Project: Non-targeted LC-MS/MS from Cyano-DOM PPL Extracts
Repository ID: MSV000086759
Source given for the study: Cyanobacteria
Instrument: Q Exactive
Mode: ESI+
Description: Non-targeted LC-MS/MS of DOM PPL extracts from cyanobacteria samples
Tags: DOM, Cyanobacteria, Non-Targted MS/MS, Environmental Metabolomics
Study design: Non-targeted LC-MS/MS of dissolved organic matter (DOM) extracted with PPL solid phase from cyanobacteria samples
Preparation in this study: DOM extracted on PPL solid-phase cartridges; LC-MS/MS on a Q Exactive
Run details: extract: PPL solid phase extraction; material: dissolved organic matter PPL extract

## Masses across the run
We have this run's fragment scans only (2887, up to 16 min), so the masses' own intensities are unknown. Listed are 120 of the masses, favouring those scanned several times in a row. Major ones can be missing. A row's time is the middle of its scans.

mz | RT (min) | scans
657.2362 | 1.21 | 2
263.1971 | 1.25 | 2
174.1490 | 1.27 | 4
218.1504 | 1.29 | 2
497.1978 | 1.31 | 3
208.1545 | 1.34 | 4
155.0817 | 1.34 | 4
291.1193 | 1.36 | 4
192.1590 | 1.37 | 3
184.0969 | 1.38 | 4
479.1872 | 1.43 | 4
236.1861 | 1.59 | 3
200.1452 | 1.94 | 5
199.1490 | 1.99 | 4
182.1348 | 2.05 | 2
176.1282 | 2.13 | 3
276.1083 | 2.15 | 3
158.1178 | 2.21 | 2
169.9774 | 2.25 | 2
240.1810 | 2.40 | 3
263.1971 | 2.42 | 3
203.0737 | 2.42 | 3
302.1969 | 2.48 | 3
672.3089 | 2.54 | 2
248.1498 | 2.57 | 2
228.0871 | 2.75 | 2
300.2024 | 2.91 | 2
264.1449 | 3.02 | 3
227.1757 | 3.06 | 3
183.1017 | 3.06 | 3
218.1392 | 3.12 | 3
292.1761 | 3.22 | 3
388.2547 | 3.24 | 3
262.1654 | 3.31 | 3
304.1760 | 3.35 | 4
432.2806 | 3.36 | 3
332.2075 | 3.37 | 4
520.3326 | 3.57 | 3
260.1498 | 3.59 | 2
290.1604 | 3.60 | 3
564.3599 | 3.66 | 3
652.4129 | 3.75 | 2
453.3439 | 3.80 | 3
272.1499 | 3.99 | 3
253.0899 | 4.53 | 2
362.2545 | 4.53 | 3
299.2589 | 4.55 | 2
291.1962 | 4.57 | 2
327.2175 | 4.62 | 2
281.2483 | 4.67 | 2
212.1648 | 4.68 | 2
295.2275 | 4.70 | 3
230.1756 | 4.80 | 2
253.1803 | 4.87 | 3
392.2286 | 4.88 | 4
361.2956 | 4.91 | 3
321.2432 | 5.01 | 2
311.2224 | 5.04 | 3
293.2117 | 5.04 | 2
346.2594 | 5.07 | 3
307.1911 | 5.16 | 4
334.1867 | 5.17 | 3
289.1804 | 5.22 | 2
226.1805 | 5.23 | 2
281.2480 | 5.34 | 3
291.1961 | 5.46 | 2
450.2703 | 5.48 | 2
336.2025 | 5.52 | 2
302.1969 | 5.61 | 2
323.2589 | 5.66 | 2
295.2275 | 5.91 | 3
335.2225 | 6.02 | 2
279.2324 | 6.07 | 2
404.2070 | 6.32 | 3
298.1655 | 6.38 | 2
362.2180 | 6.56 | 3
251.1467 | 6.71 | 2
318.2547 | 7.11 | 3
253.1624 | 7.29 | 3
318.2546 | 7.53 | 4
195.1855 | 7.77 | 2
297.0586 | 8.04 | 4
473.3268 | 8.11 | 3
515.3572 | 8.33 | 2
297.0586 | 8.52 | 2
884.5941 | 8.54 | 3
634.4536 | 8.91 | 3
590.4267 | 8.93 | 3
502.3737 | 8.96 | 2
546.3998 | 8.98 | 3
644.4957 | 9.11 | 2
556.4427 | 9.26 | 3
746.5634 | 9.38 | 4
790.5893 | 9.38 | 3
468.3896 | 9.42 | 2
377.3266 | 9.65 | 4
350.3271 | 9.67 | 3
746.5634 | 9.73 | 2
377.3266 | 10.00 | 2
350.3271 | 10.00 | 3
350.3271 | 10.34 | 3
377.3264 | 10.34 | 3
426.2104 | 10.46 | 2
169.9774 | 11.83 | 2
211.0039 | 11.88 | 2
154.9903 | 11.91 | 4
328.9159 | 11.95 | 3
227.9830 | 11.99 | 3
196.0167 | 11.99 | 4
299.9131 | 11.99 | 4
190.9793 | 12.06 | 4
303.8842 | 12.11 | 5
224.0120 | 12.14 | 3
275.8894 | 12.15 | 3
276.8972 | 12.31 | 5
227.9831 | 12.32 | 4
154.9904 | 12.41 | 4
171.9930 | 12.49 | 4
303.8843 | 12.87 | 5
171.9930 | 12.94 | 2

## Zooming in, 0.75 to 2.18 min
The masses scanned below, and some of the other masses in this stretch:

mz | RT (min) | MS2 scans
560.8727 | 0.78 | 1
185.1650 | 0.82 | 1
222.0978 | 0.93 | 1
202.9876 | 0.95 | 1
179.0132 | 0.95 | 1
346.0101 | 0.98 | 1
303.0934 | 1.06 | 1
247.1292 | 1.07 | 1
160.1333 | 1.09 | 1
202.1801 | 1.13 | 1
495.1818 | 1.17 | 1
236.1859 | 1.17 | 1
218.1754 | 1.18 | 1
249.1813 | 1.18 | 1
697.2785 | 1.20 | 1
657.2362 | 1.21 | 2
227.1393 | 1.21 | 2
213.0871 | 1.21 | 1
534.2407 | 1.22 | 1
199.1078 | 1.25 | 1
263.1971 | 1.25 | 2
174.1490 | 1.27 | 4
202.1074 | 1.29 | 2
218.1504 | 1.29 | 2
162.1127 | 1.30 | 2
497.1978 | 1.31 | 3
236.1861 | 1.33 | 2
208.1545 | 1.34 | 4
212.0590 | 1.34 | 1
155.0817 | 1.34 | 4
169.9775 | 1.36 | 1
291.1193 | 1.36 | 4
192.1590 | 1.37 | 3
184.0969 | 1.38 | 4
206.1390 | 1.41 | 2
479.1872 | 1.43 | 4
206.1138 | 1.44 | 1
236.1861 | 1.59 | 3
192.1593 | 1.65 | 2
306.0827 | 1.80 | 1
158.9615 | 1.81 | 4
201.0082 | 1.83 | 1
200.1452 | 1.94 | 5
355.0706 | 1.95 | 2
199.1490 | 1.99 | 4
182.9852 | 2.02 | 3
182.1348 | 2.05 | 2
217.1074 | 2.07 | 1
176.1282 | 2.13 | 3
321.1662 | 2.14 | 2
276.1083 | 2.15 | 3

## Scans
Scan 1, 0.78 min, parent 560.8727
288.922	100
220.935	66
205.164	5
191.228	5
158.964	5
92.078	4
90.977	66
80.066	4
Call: Reads as inorganic or metal-containing ion.

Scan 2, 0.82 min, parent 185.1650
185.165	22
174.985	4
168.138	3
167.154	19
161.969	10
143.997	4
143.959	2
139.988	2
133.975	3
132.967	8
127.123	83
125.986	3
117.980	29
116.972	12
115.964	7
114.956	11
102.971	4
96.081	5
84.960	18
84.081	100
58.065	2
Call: Tentative composition C10H21N2O+. The call may need more than this one scan.
Assigned peaks:
185.165: C10H21N2O+ (precursor)
167.154: C10H19N2+ loss of H2O
127.123: C7H15N2+ loss of C3H6O
96.081: C6H10N+ loss of C4H11NO
84.081: C5H10N+

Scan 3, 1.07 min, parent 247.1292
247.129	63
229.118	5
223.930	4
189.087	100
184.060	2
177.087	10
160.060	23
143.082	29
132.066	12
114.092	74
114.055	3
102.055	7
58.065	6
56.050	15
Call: C10H19N2O5+; most likely C10H18N2O5 as [M+H]+. No structure assigned. Likely class: Carboxylic acids and derivatives.
Assigned peaks:
247.129: C10H19N2O5+ (precursor)
229.118: C10H17N2O4+ loss of H2O
189.087: C7H13N2O4+ loss of C3H6O
177.087: C6H13N2O4+ loss of C4H6O
160.060: C6H10NO4+ loss of C4H9NO
143.082: C6H11N2O2+
132.066: C5H10NO3+
114.092: C6H12NO+
102.055: C4H8NO2+
58.065: C3H8N+
56.050: C3H6N+

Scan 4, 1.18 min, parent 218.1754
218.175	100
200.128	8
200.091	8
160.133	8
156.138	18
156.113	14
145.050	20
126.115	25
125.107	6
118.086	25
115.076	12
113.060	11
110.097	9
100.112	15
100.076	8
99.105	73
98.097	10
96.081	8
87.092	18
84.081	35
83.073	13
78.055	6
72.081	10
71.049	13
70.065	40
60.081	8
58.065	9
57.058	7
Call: Composition C11H24NO3+; not identified further.
Assigned peaks:
218.175: C11H24NO3+ (precursor)
160.133: C8H18NO2+ loss of C3H6O
156.138: C9H18NO+ loss of C2H6O2
118.086: C5H12NO2+
115.076: C6H11O2+
113.060: C6H9O2+
110.097: C7H12N+
100.112: C6H14N+
100.076: C5H10NO+
98.097: C6H12N+
96.081: C6H10N+
84.081: C5H10N+
78.055: C2H8NO2+
72.081: C4H10N+
71.049: C4H7O+
70.065: C4H8N+
60.081: C3H10N+
58.065: C3H8N+

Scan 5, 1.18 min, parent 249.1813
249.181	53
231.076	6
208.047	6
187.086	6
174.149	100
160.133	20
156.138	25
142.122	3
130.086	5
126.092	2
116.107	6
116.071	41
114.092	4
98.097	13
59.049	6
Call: C11H25N2O4+; most likely C11H24N2O4 as [M+H]+. No structure assigned.
Assigned peaks:
249.181: C11H25N2O4+ (precursor)
174.149: C9H20NO2+ loss of C2H5NO2
160.133: C8H18NO2+ loss of C3H7NO2
156.138: C9H18NO+ loss of C2H7NO3
130.086: C6H12NO2+
116.107: C6H14NO+
116.071: C5H10NO2+
114.092: C6H12NO+
98.097: C6H12N+
59.049: C3H7O+

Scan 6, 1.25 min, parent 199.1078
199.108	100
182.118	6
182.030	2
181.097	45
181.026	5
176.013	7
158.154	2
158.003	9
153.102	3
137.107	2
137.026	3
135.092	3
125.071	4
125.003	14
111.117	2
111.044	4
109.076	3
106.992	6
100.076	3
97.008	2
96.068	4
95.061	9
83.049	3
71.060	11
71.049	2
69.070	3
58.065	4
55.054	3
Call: Tentative composition C9H15N2O3+.
Assigned peaks:
199.108: C9H15N2O3+ (precursor)
181.097: C9H13N2O2+ loss of H2O
153.102: C8H13N2O+ loss of CH2O2
137.107: C8H13N2+ loss of CH2O3
135.092: C8H11N2+ loss of CH2O2 + H2O
125.071: C6H9N2O+ loss of C3H6O2
111.117: C8H15+ loss of CN2O3
111.044: C6H7O2+ loss of C3H8N2O
109.076: C6H9N2+ loss of C3H6O3
100.076: C5H10NO+ loss of C4H5NO2
95.061: C5H7N2+
83.049: C5H7O+
71.060: C3H7N2+
69.070: C5H9+
58.065: C3H8N+
55.054: C4H7+

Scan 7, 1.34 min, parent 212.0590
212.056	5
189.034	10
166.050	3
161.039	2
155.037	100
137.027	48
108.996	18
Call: Losses from the precursor: C2H5NO2 to 137.027. Formula candidates: C6H14NO5S+, score 0.84; C8H11N3O2P+, score 0.11. Top candidate: [M+H]+ of C6H13NO5S. If C6H14NO5S+: fragments: 155.037 C4H11O4S+, 137.027 C4H9O3S+, 108.996 C2H5O3S+.

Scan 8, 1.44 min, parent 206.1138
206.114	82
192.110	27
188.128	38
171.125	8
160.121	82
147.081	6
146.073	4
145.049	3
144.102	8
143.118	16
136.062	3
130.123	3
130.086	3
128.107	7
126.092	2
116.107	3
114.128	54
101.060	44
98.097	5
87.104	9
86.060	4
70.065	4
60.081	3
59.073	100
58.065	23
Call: Tentative composition C7H16N3O4+. This ion alone may not settle the call.

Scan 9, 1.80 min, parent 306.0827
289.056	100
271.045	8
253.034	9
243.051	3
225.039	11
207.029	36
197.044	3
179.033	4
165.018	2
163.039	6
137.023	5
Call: Losses from the precursor: NH3 to 289.056. Formula candidates: C11H16NO9+, score 0.82. If C11H16NO9+: assigned product ions: 289.056 C11H13O9+, 271.045 C11H11O8+, 253.034 C11H9O7+, 225.039 C10H9O6+, 207.029 C10H7O5+, 163.039 C9H7O3+, 137.023 C7H5O3+.

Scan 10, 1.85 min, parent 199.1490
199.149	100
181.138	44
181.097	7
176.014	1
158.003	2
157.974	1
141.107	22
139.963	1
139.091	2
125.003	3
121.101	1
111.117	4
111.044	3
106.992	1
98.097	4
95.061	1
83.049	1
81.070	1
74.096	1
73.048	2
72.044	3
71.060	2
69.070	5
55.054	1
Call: Losses from the precursor: H2O to 181.138. By mass alone: 69.070 C5H9+.

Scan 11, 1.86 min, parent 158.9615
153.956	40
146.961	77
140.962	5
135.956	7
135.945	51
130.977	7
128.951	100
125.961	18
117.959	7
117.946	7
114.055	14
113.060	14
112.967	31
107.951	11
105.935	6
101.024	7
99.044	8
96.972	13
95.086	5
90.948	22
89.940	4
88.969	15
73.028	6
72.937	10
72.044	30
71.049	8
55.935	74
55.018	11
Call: Reads as salt cluster ion.

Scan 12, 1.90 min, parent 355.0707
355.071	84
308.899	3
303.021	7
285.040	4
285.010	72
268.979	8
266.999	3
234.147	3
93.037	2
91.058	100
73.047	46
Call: Reads as siloxane background ion.

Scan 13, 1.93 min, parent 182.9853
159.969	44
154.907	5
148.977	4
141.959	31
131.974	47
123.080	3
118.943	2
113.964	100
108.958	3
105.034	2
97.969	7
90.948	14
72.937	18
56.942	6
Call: Reads as inorganic or metal-containing ion.

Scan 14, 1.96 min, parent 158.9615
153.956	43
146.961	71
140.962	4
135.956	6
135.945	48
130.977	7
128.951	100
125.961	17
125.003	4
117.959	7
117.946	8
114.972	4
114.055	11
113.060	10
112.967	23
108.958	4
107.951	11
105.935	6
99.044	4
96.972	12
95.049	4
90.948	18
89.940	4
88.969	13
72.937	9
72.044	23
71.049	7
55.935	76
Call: Reads as salt cluster ion.

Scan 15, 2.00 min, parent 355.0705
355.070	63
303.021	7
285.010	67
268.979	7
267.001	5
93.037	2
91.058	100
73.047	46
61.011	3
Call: Reads as siloxane background ion.

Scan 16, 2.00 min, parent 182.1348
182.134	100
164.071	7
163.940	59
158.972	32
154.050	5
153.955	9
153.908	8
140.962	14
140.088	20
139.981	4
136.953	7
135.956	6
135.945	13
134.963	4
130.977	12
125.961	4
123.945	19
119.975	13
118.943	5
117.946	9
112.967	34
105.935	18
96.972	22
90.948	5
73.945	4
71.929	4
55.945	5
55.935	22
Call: Losses from the precursor: C3H6 to 140.088.

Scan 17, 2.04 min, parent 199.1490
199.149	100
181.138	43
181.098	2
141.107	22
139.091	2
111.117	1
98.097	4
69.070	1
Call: Losses from the precursor: H2O to 181.138.

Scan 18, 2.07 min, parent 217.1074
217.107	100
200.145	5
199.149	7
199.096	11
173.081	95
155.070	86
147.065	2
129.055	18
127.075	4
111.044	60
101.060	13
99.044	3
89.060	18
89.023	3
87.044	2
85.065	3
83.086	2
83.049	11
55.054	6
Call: [M+H]+ of C10H16O5; a weak lead is Lactone G (AA-DEG), O=C1CCCCC(=O)OCCOCCO1 or something close to it.
Candidates for C10H16O5 [M+H]+, with the chance of each:
Lactone G (AA-DEG), O=C1CCCCC(=O)OCCOCCO1: 0.31
something else: 0.69
Assigned peaks:
217.107: C10H17O5+ (precursor)
199.096: C10H15O4+ loss of H2O
173.081: C8H13O4+ loss of C2H4O
155.070: C8H11O3+ loss of C2H6O2
129.055: C6H9O3+ loss of C4H8O2
127.075: C7H11O2+ loss of C3H6O3
111.044: C6H7O2+
101.060: C5H9O2+
89.060: C4H9O2+
83.049: C5H7O+
55.054: C4H7+

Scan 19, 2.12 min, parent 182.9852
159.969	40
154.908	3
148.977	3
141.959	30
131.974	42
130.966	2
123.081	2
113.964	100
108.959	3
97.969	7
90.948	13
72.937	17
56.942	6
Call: Reads as inorganic or metal-containing ion.

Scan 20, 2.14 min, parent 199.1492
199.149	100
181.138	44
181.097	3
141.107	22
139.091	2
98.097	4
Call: Losses from the precursor: H2O to 181.138.

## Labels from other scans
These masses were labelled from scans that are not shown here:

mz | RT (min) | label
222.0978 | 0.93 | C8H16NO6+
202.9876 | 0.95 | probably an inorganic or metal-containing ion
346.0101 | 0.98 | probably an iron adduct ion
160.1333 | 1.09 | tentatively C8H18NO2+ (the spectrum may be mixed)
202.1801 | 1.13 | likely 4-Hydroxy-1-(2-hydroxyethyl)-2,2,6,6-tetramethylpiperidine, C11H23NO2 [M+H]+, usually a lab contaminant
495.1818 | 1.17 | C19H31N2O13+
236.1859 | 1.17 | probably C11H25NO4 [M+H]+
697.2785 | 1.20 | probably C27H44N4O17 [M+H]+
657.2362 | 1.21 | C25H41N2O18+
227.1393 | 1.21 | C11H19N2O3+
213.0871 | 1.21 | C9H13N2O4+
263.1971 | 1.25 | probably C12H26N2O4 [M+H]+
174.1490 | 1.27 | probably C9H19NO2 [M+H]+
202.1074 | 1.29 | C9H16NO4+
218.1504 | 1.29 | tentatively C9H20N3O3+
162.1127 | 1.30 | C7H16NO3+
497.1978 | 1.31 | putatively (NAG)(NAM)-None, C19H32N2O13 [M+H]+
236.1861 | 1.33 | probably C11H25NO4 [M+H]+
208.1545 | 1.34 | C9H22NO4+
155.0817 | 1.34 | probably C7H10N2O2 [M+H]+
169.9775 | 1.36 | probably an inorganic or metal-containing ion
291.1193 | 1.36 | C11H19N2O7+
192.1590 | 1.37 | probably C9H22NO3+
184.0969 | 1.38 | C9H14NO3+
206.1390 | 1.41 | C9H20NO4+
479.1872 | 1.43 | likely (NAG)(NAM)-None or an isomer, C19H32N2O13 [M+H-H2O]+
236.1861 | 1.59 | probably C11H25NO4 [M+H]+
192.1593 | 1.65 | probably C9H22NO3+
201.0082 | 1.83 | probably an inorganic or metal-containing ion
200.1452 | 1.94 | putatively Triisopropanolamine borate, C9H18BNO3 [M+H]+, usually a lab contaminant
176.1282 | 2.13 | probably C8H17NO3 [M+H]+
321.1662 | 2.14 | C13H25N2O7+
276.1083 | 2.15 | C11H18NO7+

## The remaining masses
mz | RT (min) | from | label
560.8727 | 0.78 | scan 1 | probably an inorganic or metal-containing ion
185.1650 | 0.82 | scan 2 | tentatively C10H21N2O+
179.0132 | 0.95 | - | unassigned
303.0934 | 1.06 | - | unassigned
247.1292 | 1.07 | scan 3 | probably C10H18N2O5 [M+H]+
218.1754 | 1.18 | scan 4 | C11H24NO3+
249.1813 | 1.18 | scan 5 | probably C11H24N2O4 [M+H]+
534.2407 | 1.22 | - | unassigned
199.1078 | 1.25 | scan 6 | tentatively C9H15N2O3+
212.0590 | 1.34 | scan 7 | unassigned
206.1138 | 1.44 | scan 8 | tentatively C7H16N3O4+
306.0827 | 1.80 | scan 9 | unassigned
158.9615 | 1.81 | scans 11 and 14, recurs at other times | probably a salt cluster ion (perhaps background, or a peak's tail)
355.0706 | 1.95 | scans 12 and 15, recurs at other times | probably a siloxane background ion (perhaps background, or a peak's tail)
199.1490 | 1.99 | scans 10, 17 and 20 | unassigned
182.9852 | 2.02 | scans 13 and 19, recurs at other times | probably an inorganic or metal-containing ion (perhaps background, or a peak's tail)
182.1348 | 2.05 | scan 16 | unassigned
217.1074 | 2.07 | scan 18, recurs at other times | tentatively Lactone G (AA-DEG) or an isomer, C10H16O5 [M+H]+, usually a lab contaminant (perhaps background, or a peak's tail)